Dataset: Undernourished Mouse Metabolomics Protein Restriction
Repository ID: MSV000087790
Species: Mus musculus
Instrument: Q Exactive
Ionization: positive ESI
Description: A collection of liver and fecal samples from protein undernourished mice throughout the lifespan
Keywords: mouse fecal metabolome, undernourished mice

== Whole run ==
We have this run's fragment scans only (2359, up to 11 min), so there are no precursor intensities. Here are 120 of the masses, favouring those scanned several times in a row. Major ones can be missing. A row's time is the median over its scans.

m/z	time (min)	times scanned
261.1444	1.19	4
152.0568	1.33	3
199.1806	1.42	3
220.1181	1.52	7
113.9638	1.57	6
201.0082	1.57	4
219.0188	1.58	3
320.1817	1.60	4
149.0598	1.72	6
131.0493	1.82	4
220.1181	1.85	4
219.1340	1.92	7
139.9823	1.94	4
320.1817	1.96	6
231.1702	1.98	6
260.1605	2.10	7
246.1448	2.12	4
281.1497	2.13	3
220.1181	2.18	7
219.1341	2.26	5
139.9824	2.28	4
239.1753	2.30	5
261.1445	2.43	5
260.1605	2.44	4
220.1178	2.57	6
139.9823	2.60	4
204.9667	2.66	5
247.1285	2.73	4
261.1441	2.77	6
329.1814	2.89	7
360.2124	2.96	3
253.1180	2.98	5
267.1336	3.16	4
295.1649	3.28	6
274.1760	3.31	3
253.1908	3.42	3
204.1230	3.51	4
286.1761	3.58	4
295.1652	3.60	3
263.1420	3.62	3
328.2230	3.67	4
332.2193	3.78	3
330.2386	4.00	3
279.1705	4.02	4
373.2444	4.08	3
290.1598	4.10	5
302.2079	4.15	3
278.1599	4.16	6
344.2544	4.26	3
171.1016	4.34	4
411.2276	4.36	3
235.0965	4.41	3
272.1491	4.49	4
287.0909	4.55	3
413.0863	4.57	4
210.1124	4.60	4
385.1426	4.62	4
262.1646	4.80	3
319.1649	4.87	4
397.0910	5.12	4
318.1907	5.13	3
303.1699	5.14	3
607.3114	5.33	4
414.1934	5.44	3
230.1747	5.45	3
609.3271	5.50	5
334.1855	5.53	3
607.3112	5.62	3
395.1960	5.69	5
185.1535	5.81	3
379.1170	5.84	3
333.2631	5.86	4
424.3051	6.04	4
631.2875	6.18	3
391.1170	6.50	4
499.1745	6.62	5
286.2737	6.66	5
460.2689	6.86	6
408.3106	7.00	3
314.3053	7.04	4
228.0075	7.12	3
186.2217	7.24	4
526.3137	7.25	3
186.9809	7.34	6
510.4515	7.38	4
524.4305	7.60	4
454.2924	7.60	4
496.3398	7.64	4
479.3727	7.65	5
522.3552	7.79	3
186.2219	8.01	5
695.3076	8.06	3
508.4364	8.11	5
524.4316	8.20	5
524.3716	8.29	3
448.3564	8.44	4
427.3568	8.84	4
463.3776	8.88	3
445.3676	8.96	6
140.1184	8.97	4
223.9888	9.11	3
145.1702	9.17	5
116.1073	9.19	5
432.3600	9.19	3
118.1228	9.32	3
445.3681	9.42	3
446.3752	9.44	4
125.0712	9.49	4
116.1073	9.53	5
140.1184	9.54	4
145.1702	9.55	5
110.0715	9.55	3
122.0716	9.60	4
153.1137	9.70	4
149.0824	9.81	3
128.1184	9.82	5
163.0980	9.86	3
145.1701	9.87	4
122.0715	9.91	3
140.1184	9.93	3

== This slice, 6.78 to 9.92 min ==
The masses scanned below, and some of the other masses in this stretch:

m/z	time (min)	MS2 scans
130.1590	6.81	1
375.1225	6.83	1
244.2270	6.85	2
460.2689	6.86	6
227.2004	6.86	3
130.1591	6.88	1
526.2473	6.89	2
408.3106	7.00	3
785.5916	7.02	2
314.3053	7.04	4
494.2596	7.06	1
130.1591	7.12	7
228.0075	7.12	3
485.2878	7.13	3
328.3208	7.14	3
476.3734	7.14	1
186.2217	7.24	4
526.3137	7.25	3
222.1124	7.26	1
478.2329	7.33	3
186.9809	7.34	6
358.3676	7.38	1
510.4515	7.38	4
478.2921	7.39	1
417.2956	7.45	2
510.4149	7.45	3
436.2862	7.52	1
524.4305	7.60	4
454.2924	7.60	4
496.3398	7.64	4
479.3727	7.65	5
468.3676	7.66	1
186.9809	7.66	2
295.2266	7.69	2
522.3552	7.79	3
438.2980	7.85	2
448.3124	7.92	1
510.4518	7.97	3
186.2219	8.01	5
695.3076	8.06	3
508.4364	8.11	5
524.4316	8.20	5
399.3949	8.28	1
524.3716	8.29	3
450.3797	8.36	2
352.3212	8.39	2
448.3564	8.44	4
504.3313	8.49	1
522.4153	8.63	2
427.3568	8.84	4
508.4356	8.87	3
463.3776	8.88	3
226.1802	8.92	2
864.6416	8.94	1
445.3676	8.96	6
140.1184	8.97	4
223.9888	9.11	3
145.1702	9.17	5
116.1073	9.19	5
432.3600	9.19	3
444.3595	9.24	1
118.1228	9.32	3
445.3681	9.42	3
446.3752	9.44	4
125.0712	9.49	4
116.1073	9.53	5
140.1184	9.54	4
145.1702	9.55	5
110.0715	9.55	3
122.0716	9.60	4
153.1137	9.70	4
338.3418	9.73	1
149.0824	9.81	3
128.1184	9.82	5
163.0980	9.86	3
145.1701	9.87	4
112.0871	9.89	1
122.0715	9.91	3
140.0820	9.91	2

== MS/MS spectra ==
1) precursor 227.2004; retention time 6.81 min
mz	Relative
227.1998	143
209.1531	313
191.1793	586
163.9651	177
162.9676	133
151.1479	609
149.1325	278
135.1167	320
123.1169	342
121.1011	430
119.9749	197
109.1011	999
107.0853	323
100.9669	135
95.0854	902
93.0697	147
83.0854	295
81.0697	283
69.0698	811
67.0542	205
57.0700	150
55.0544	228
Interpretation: Composition C14H27O2+; not identified further. Estimated probability 1.00.
Annotated peaks: 227.1998 precursor | 191.1793 C14H23+ loss of 2 H2O | 151.1479 C11H19+ loss of C3H8O2 | 149.1325 C11H17+ | 123.1169 C9H15+ | 121.1011 C9H13+ | 109.1011 C8H13+ | 107.0853 C8H11+ | 95.0854 C7H11+ | 93.0697 C7H9+ | 83.0854 C6H11+ | 81.0697 C6H9+ | 69.0698 C5H9+ | 67.0542 C5H7+ | 57.0700 C4H9+ | 55.0544 C4H7+

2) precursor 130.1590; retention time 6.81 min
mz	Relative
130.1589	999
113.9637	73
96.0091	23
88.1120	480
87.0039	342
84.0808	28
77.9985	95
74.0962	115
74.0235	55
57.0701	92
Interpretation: Composition C8H20N+; not identified further. Estimated probability 1.00. Class: Organonitrogen compounds.
Annotated peaks: 130.1589 precursor | 88.1120 C5H14N+ loss of C3H6 | 74.0962 C4H12N+ loss of C4H8 | 57.0701 C4H9+ loss of C4H11N

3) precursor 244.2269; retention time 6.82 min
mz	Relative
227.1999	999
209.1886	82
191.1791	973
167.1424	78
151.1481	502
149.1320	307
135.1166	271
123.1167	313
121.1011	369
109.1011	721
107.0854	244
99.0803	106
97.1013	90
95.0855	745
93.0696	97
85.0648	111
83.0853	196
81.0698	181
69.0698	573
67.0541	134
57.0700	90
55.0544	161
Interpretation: Composition C14H30NO2+; not identified further. Estimated probability 1.00.
Annotated peaks: 227.1999 C14H27O2+ loss of NH3 | 191.1791 C14H23+ loss of 2 H2O + NH3 | 167.1424 C11H19O+ | 151.1481 C11H19+ | 149.1320 C11H17+ | 123.1167 C9H15+ | 121.1011 C9H13+ | 109.1011 C8H13+ | 107.0854 C8H11+ | 99.0803 C6H11O+ | 97.1013 C7H13+ | 95.0855 C7H11+ | 93.0696 C7H9+ | 85.0648 C5H9O+ | 83.0853 C6H11+ | 81.0698 C6H9+ | 69.0698 C5H9+ | 67.0541 C5H7+ | 57.0700 C4H9+ | 55.0544 C4H7+

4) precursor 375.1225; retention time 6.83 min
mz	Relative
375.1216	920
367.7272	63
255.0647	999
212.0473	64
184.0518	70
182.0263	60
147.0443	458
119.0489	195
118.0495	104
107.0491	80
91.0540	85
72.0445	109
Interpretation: Ion C23H19O5+, likely [M+H]+ of C23H18O5; structure open. Estimated probability 0.94.
Annotated peaks: 375.1216 precursor | 255.0647 C15H11O4+ | 147.0443 C9H7O2+ | 119.0489 C8H7O+ | 107.0491 C7H7O+ | 91.0540 C7H7+
Structure candidates for C23H18O5 [M+H]+, most likely first: O=C1CC(c2ccc(O)cc2)Oc2c(C=Cc3ccccc3)c(O)cc(O)c21 14% | O=C1CC(c2ccc(O)cc2)Oc2cc(O)c(C=Cc3ccccc3)c(O)c21 11% | other 75%

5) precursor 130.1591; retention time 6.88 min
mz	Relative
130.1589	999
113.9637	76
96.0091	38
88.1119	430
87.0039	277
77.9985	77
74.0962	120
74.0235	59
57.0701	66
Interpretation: Composition C8H20N+; not identified further. Estimated probability 1.00. Class: Organonitrogen compounds. Possibly formed in the source.
Annotated peaks: 130.1589 precursor | 88.1119 C5H14N+ loss of C3H6 | 74.0962 C4H12N+ loss of C4H8 | 57.0701 C4H9+ loss of C4H11N

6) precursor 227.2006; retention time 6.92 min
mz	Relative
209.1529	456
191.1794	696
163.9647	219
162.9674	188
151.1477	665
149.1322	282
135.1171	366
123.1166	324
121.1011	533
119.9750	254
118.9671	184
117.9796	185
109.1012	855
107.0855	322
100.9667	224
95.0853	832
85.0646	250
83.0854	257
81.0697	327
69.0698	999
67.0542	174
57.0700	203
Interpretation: Ion C14H27O2+, likely [M+H]+ of C14H26O2; structure open. Estimated probability 0.92.
Annotated peaks: 191.1794 C14H23+ loss of 2 H2O | 151.1477 C11H19+ loss of C3H8O2 | 149.1322 C11H17+ | 123.1166 C9H15+ | 121.1011 C9H13+ | 109.1012 C8H13+ | 107.0855 C8H11+ | 95.0853 C7H11+ | 85.0646 C5H9O+ | 83.0854 C6H11+ | 81.0697 C6H9+ | 69.0698 C5H9+ | 67.0542 C5H7+ | 57.0700 C4H9+

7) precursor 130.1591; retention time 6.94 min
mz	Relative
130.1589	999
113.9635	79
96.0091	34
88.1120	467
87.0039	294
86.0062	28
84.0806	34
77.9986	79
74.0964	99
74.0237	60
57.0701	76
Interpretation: Composition C8H20N+; not identified further. Estimated probability 1.00. Class: Organonitrogen compounds. Possibly formed in the source.
Annotated peaks: 130.1589 precursor | 88.1120 C5H14N+ loss of C3H6 | 74.0964 C4H12N+ loss of C4H8 | 57.0701 C4H9+ loss of C4H11N

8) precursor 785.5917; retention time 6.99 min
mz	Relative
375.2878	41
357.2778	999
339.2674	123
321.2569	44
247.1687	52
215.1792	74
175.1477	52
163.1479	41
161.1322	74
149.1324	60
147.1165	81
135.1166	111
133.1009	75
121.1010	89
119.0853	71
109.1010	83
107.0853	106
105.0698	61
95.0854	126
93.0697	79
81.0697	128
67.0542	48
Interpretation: Composition C48H81O8+; not identified further. Estimated probability 1.00. Class: Steroids and steroid derivatives.
Annotated peaks: 375.2878 C24H39O3+ | 357.2778 C24H37O2+ | 339.2674 C24H35O+ | 321.2569 C24H33+ | 247.1687 C16H23O2+ | 215.1792 C16H23+ | 175.1477 C13H19+ | 163.1479 C12H19+ | 161.1322 C12H17+ | 149.1324 C11H17+ | 147.1165 C11H15+ | 135.1166 C10H15+ | 133.1009 C10H13+ | 121.1010 C9H13+ | 119.0853 C9H11+ | 109.1010 C8H13+ | 107.0853 C8H11+ | 105.0698 C8H9+ | 95.0854 C7H11+ | 93.0697 C7H9+ | 81.0697 C6H9+ | 67.0542 C5H7+

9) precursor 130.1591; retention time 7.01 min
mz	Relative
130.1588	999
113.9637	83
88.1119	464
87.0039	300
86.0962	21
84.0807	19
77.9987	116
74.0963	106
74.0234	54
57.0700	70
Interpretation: Composition C8H20N+; not identified further. Estimated probability 1.00. Class: Organonitrogen compounds.
Annotated peaks: 130.1588 precursor | 88.1119 C5H14N+ loss of C3H6 | 86.0962 C5H12N+ loss of C3H8 | 74.0963 C4H12N+ loss of C4H8 | 57.0700 C4H9+ loss of C4H11N

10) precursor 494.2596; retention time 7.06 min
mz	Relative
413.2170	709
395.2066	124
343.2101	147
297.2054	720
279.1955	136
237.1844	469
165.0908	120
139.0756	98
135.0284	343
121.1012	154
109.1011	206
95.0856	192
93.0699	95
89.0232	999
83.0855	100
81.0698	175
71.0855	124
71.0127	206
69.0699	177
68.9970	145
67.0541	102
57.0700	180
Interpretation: Ion C22H40NO11+, likely [M+NH4]+ of C22H36O11; structure open. Estimated probability 0.97. Class: Carboxylic acids and derivatives.
Annotated peaks: 413.2170 C21H33O8+ | 395.2066 C21H31O7+ | 343.2101 C18H31O6+ | 297.2054 C17H29O4+ | 279.1955 C17H27O3+ | 237.1844 C15H25O2+ | 165.0908 C10H13O2+ | 139.0756 C8H11O2+ | 135.0284 C4H7O5+ | 121.1012 C9H13+ | 109.1011 C8H13+ | 95.0856 C7H11+ | 93.0699 C7H9+ | 89.0232 C3H5O3+ | 83.0855 C6H11+ | 81.0698 C6H9+ | 71.0855 C5H11+ | 71.0127 C3H3O2+ | 69.0699 C5H9+ | 68.9970 C3HO2+ | 67.0541 C5H7+ | 57.0700 C4H9+

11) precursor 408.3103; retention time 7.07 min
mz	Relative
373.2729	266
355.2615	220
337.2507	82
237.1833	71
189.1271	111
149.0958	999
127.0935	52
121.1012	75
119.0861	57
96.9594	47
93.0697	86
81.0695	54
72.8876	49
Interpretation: Composition C24H42NO4+; not identified further. Estimated probability 1.00.
Annotated peaks: 373.2729 C24H37O3+ loss of H2O + NH3 | 355.2615 C24H35O2+ loss of 2 H2O + NH3 | 337.2507 C24H33O+ | 189.1271 C13H17O+ | 149.0958 C10H13O+ | 121.1012 C9H13+ | 119.0861 C9H11+ | 93.0697 C7H9+ | 81.0695 C6H9+

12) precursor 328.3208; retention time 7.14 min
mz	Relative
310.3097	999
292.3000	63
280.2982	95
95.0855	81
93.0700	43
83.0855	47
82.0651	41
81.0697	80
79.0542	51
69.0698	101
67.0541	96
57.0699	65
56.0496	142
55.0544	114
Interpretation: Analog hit: SPB 17:1;O2 | [M+H]+ | delta +42.0470 | +C3H6. That gives C20H41NO2 ([M+H]+). Probably C3H6 more (longer chain); the site is not known. Treat the relationship as a lead only.
Annotated peaks: 310.3097 C20H40NO+ loss of H2O | 292.3000 C20H38N+ loss of 2 H2O | 280.2982 C19H38N+ loss of CH4O2 | 95.0855 C7H11+ | 93.0700 C7H9+ | 83.0855 C6H11+ | 82.0651 C5H8N+ | 81.0697 C6H9+ | 79.0542 C6H7+ | 69.0698 C5H9+ | 67.0541 C5H7+ | 57.0699 C4H9+ | 56.0496 C3H6N+ | 55.0544 C4H7+

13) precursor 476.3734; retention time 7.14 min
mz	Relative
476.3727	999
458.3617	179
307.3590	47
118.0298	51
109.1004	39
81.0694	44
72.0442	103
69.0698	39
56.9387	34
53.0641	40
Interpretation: Best ion formula, uncertain: C29H50NO4+. Estimated probability 0.88.
Annotated peaks: 476.3727 precursor | 458.3617 C29H48NO3+ loss of H2O | 109.1004 C8H13+ | 81.0694 C6H9+ | 72.0442 C3H6NO+ | 69.0698 C5H9+

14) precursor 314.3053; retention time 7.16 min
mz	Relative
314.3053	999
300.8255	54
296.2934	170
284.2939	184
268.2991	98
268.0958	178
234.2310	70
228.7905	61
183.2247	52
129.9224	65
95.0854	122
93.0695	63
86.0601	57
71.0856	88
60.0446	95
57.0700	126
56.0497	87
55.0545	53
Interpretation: Composition C19H40NO2+; not identified further. Estimated probability 0.97.
Annotated peaks: 314.3053 precursor | 296.2934 C19H38NO+ loss of H2O | 284.2939 C18H38NO+ loss of CH2O | 268.2991 C18H38N+ loss of CH2O2 | 95.0854 C7H11+ | 93.0695 C7H9+ | 86.0601 C4H8NO+ | 71.0856 C5H11+ | 60.0446 C2H6NO+ | 57.0700 C4H9+ | 56.0497 C3H6N+ | 55.0545 C4H7+
Structure candidates for C19H39NO2 [M+H]+, most likely first: N-(hydroxymethyl)octadecanamide, CCCCCCCCCCCCCCCCCC(=O)NCO 10% | other 90%

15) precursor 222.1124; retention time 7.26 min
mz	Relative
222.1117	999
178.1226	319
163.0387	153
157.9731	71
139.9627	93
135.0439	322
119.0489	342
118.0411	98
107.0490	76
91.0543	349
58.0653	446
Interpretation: Composition C12H16NO3+; not identified further. Estimated probability 1.00.
Annotated peaks: 222.1117 precursor | 178.1226 C11H16NO+ loss of CO2 | 163.0387 C9H7O3+ loss of C3H9N | 135.0439 C8H7O2+ loss of C4H9NO | 119.0489 C8H7O+ | 118.0411 C8H6O+• | 107.0490 C7H7O+ | 91.0543 C7H7+ | 58.0653 C3H8N+

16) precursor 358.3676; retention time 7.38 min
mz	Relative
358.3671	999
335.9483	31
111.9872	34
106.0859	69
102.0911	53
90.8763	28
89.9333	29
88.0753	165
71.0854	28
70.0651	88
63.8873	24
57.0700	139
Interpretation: Composition C22H48NO2+; not identified further. Estimated probability 1.00.
Annotated peaks: 358.3671 precursor | 71.0854 C5H11+ | 57.0700 C4H9+

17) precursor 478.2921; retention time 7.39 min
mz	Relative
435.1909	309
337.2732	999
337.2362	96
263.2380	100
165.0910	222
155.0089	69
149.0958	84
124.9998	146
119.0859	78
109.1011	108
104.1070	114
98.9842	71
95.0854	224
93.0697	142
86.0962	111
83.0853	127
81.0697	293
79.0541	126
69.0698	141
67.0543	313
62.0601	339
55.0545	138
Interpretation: Lipid: LPE 18:2 (C23H44NO7P, [M+H]+). Double-bond position and branching are not determined.
Annotated peaks: 337.2732 C21H37O3+ | 337.2362 C20H33O4+ | 165.0910 C10H13O2+ | 149.0958 C10H13O+ | 119.0859 C9H11+ | 109.1011 C8H13+ | 98.9842 H4O4P+ | 95.0854 C7H11+ | 93.0697 C7H9+ | 83.0853 C6H11+ | 81.0697 C6H9+ | 79.0541 C6H7+ | 69.0698 C5H9+ | 67.0543 C5H7+ | 62.0601 C2H8NO+ | 55.0545 C4H7+

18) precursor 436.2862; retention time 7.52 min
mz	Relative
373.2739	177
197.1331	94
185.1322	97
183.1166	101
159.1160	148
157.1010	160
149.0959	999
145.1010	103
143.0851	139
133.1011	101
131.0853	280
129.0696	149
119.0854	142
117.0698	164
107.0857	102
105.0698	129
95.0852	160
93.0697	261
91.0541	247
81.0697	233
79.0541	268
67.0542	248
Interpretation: Formula C28H37NO3 ([M+H]+), rings plus double bonds: 11. No structure assigned.
Annotated peaks: 197.1331 C15H17+ | 185.1322 C14H17+ | 183.1166 C14H15+ | 159.1160 C12H15+ | 157.1010 C12H13+ | 149.0959 C10H13O+ | 145.1010 C11H13+ | 143.0851 C11H11+ | 133.1011 C10H13+ | 131.0853 C10H11+ | 129.0696 C10H9+ | 119.0854 C9H11+ | 117.0698 C9H9+ | 107.0857 C8H11+ | 105.0698 C8H9+ | 95.0852 C7H11+ | 93.0697 C7H9+ | 91.0541 C7H7+ | 81.0697 C6H9+ | 79.0541 C6H7+ | 67.0542 C5H7+

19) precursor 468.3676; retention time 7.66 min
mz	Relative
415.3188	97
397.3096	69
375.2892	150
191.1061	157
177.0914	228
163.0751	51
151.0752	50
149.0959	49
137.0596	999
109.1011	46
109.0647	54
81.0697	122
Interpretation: Composition C27H50NO5+; not identified further. Estimated probability 0.92.
Annotated peaks: 415.3188 C27H43O3+ loss of 2 H2O + NH3 | 397.3096 C27H41O2+ | 375.2892 C24H39O3+ | 191.1061 C12H15O2+ | 177.0914 C11H13O2+ | 163.0751 C10H11O2+ | 151.0752 C9H11O2+ | 149.0959 C10H13O+ | 137.0596 C8H9O2+ | 109.1011 C8H13+ | 109.0647 C7H9O+ | 81.0697 C6H9+

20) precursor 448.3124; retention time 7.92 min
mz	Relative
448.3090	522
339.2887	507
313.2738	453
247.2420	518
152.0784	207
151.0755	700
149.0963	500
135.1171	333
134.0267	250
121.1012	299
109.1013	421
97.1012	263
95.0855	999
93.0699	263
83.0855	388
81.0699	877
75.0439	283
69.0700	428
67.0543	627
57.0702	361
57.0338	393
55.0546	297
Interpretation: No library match. Formula: undetermined. Small ions: 149.0963 C10H13O+, 135.1171 C10H15+, 121.1012 C9H13+, 109.1013 C8H13+, 97.1012 C7H13+, 95.0855 C7H11+, 93.0699 C7H9+, 83.0855 C6H11+, 81.0699 C6H9+, 75.0439 C3H7O2+, 69.0700 C5H9+, 67.0543 C5H7+, 57.0702 C4H9+, 57.0338 C3H5O+, 55.0546 C4H7+.

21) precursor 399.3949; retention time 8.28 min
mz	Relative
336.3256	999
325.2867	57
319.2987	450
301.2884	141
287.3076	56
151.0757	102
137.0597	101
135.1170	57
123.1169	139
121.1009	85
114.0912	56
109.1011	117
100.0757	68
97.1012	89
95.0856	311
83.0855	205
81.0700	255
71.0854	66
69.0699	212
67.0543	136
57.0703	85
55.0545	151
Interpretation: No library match. Formula candidates: C24H51N2O2+ 0.31. Small ions: 151.0757 C9H11O2+, 135.1170 C10H15+, 123.1169 C9H15+, 121.1009 C9H13+, 114.0912 C6H12NO+, 109.1011 C8H13+, 100.0757 C5H10NO+, 97.1012 C7H13+, 95.0856 C7H11+, 83.0855 C6H11+, 81.0700 C6H9+, 71.0854 C5H11+, 69.0699 C5H9+, 67.0543 C5H7+, 57.0703 C4H9+, 55.0545 C4H7+.

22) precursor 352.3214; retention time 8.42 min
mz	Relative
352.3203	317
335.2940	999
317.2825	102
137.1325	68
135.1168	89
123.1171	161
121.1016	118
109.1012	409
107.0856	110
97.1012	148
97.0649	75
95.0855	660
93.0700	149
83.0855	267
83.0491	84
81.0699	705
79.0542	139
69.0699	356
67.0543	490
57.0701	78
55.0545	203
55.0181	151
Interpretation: Composition C22H42NO2+; not identified further. Estimated probability 1.00. Class: Fatty Acyls.
Annotated peaks: 352.3203 precursor | 335.2940 C22H39O2+ loss of NH3 | 317.2825 C22H37O+ loss of H2O + NH3 | 137.1325 C10H17+ | 135.1168 C10H15+ | 123.1171 C9H15+ | 121.1016 C9H13+ | 109.1012 C8H13+ | 107.0856 C8H11+ | 97.1012 C7H13+ | 97.0649 C6H9O+ | 95.0855 C7H11+ | 93.0700 C7H9+ | 83.0855 C6H11+ | 83.0491 C5H7O+ | 81.0699 C6H9+ | 79.0542 C6H7+ | 69.0699 C5H9+ | 67.0543 C5H7+ | 57.0701 C4H9+ | 55.0545 C4H7+ | 55.0181 C3H3O+

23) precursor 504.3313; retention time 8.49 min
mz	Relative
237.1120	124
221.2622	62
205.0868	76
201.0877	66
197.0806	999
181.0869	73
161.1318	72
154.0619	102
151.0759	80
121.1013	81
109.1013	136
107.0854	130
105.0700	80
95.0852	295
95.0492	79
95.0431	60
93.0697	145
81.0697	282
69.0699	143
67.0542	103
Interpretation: Ion C29H46NO6+, likely [M+NH4]+ of C29H42O6; structure open. Estimated probability 0.91.
Annotated peaks: 237.1120 C13H17O4+ | 197.0806 C10H13O4+ | 161.1318 C12H17+ | 154.0619 C8H10O3+• | 151.0759 C9H11O2+ | 121.1013 C9H13+ | 109.1013 C8H13+ | 107.0854 C8H11+ | 105.0700 C8H9+ | 95.0852 C7H11+ | 95.0492 C6H7O+ | 93.0697 C7H9+ | 81.0697 C6H9+ | 69.0699 C5H9+ | 67.0542 C5H7+

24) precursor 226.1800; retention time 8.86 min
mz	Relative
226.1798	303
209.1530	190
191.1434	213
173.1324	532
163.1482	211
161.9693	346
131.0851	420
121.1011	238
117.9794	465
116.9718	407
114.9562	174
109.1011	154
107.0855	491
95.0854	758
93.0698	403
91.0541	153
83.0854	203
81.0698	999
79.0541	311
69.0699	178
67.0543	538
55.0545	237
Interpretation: Composition C13H24NO2+; not identified further. Estimated probability 1.00.
Annotated peaks: 226.1798 precursor | 209.1530 C13H21O2+ loss of NH3 | 191.1434 C13H19O+ loss of H2O + NH3 | 173.1324 C13H17+ loss of 2 H2O + NH3 | 163.1482 C12H19+ loss of CH5NO2 | 131.0851 C10H11+ | 121.1011 C9H13+ | 109.1011 C8H13+ | 107.0855 C8H11+ | 95.0854 C7H11+ | 93.0698 C7H9+ | 91.0541 C7H7+ | 83.0854 C6H11+ | 81.0698 C6H9+ | 79.0541 C6H7+ | 69.0699 C5H9+ | 67.0543 C5H7+ | 55.0545 C4H7+

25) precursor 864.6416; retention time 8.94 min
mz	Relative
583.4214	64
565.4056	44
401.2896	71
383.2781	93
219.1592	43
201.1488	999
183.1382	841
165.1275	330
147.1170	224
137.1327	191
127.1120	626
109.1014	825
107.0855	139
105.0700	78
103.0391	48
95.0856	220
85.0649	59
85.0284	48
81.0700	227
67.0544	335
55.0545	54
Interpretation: Ion C46H90NO13+, likely [M+NH4]+ of C46H86O13; structure open. Estimated probability 0.91.
Annotated peaks: 401.2896 C22H41O6+ | 383.2781 C22H39O5+ | 219.1592 C11H23O4+ | 201.1488 C11H21O3+ | 183.1382 C11H19O2+ | 165.1275 C11H17O+ | 147.1170 C11H15+ | 137.1327 C10H17+ | 127.1120 C8H15O+ | 109.1014 C8H13+ | 107.0855 C8H11+ | 105.0700 C8H9+ | 103.0391 C4H7O3+ | 95.0856 C7H11+ | 85.0649 C5H9O+ | 85.0284 C4H5O2+ | 81.0700 C6H9+ | 67.0544 C5H7+ | 55.0545 C4H7+

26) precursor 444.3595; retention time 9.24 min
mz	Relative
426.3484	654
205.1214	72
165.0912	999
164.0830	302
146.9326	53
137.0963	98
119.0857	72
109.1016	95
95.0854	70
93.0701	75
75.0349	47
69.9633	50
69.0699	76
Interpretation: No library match. Formula candidates: C25H51NO3P+ 0.65; C27H46N3O2+ 0.17. If right, neutral C25H50NO3P, [M+H]+. Under C25H51NO3P+: fragment formulas: 119.0857 C9H11+, 109.1016 C8H13+, 95.0854 C7H11+, 93.0701 C7H9+, 69.0699 C5H9+. Mass differences fit H2O to 426.3484.

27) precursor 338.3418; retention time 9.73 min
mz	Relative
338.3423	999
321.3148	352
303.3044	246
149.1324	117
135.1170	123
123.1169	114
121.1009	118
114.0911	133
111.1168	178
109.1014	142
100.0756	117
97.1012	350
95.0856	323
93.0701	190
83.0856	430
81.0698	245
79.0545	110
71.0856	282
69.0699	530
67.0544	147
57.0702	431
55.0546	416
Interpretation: Ion C22H44NO+, likely [M+H]+ of C22H43NO; structure open. Estimated probability 0.96. Class: Fatty Acyls.
Annotated peaks: 338.3423 precursor | 321.3148 C22H41O+ loss of NH3 | 303.3044 C22H39+ loss of H2O + NH3 | 149.1324 C11H17+ | 135.1170 C10H15+ | 123.1169 C9H15+ | 121.1009 C9H13+ | 114.0911 C6H12NO+ | 111.1168 C8H15+ | 109.1014 C8H13+ | 100.0756 C5H10NO+ | 97.1012 C7H13+ | 95.0856 C7H11+ | 93.0701 C7H9+ | 83.0856 C6H11+ | 81.0698 C6H9+ | 79.0545 C6H7+ | 71.0856 C5H11+ | 69.0699 C5H9+ | 67.0544 C5H7+ | 57.0702 C4H9+ | 55.0546 C4H7+

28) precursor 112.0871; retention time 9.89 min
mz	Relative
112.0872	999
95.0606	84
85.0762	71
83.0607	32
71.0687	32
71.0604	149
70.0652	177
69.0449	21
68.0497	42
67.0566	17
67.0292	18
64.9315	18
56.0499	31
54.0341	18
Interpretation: C5H9N3, [M+H]+: Betazole or an isomer (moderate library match). NCCc1cc[nH]n1. (Organoheterocyclic compounds > Azoles).
Annotated peaks: 112.0872 precursor | 95.0606 C5H7N2+ loss of NH3 | 85.0762 C4H9N2+ loss of HCN | 71.0604 C3H7N2+ loss of C2H3N | 70.0652 C4H8N+ loss of CH2N2 | 68.0497 C4H6N+ loss of CH4N2

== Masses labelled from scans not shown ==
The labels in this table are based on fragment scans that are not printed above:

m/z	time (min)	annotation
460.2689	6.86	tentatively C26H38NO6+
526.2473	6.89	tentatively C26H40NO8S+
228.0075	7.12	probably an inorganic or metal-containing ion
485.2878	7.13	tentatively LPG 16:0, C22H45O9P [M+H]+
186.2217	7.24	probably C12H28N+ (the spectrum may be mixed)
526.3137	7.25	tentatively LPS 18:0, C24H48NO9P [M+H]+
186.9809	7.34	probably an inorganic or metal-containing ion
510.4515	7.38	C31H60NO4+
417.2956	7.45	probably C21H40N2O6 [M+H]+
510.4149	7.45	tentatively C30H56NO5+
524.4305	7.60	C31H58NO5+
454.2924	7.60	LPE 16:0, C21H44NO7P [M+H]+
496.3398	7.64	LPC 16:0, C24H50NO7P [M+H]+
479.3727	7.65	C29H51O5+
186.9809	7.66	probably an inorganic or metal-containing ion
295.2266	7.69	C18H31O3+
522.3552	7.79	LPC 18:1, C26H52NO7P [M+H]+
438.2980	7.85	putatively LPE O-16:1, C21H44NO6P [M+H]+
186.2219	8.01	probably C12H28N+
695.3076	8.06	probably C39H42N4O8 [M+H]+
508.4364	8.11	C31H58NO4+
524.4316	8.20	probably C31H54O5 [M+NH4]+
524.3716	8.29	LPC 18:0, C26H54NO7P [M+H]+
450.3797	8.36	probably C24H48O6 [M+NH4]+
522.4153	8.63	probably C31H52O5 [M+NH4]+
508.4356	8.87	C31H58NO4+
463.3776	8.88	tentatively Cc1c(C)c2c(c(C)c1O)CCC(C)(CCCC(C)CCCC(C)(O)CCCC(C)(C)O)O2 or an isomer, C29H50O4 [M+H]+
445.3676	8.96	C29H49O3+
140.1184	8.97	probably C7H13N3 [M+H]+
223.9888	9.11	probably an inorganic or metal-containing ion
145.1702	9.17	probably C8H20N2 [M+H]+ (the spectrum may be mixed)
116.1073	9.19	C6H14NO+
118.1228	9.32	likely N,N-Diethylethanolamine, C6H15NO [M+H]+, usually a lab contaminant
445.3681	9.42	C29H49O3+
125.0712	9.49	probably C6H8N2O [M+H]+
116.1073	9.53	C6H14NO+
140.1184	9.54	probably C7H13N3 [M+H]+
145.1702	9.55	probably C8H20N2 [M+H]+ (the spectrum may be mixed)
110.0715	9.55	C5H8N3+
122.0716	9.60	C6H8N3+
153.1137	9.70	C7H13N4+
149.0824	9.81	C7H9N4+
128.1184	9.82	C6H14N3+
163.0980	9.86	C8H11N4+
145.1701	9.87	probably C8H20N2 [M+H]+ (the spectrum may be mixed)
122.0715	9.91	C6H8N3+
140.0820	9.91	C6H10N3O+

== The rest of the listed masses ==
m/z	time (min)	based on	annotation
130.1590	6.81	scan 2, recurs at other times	C8H20N+ (perhaps background, or a peak's tail)
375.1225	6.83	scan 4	probably C23H18O5 [M+H]+
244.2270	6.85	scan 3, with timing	probably [M+NH4]+ of the molecule that gives 227.2004 (C14H26O2)
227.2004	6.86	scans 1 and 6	probably C14H26O2 [M+H]+
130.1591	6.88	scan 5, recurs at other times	C8H20N+ (perhaps background, or a peak's tail)
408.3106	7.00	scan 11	C24H42NO4+
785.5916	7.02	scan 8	C48H81O8+
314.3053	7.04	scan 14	C19H40NO2+
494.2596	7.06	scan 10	probably C22H36O11 [M+NH4]+
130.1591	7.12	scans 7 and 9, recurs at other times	C8H20N+ (perhaps background, or a peak's tail)
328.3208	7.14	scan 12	probably C20H41NO2 [M+H]+
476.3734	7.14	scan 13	tentatively C29H50NO4+
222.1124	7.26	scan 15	C12H16NO3+
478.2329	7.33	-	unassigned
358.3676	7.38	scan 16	C22H48NO2+
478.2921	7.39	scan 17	LPE 18:2, C23H44NO7P [M+H]+
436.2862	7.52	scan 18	probably C28H37NO3 [M+H]+
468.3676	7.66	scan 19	C27H50NO5+
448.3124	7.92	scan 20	unassigned
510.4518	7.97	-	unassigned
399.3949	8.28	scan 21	unassigned
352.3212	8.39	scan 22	C22H42NO2+
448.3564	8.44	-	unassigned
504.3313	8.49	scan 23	probably C29H42O6 [M+NH4]+
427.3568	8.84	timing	probably [M+H-2H2O]+ of the molecule that gives 463.3776 (C29H50O4)
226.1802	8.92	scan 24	C13H24NO2+
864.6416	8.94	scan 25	probably C46H86O13 [M+NH4]+
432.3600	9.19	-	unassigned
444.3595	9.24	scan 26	unassigned
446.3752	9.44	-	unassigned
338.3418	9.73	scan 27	probably C22H43NO [M+H]+
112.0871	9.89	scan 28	tentatively Betazole or an isomer, C5H9N3 [M+H]+

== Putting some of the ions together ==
- At 6.86 min, 2 masses probably come from one molecule, C14H26O2: 227.2004 [M+H]+ and 244.2270 [M+NH4]+.
- At 8.88 min, 2 masses probably come from one molecule, tentatively Cc1c(C)c2c(c(C)c1O)CCC(C)(CCCC(C)CCCC(C)(O)CCCC(C)(C)O)O2 or an isomer (C29H50O4): 463.3776 [M+H]+ and 427.3568 [M+H-2H2O]+.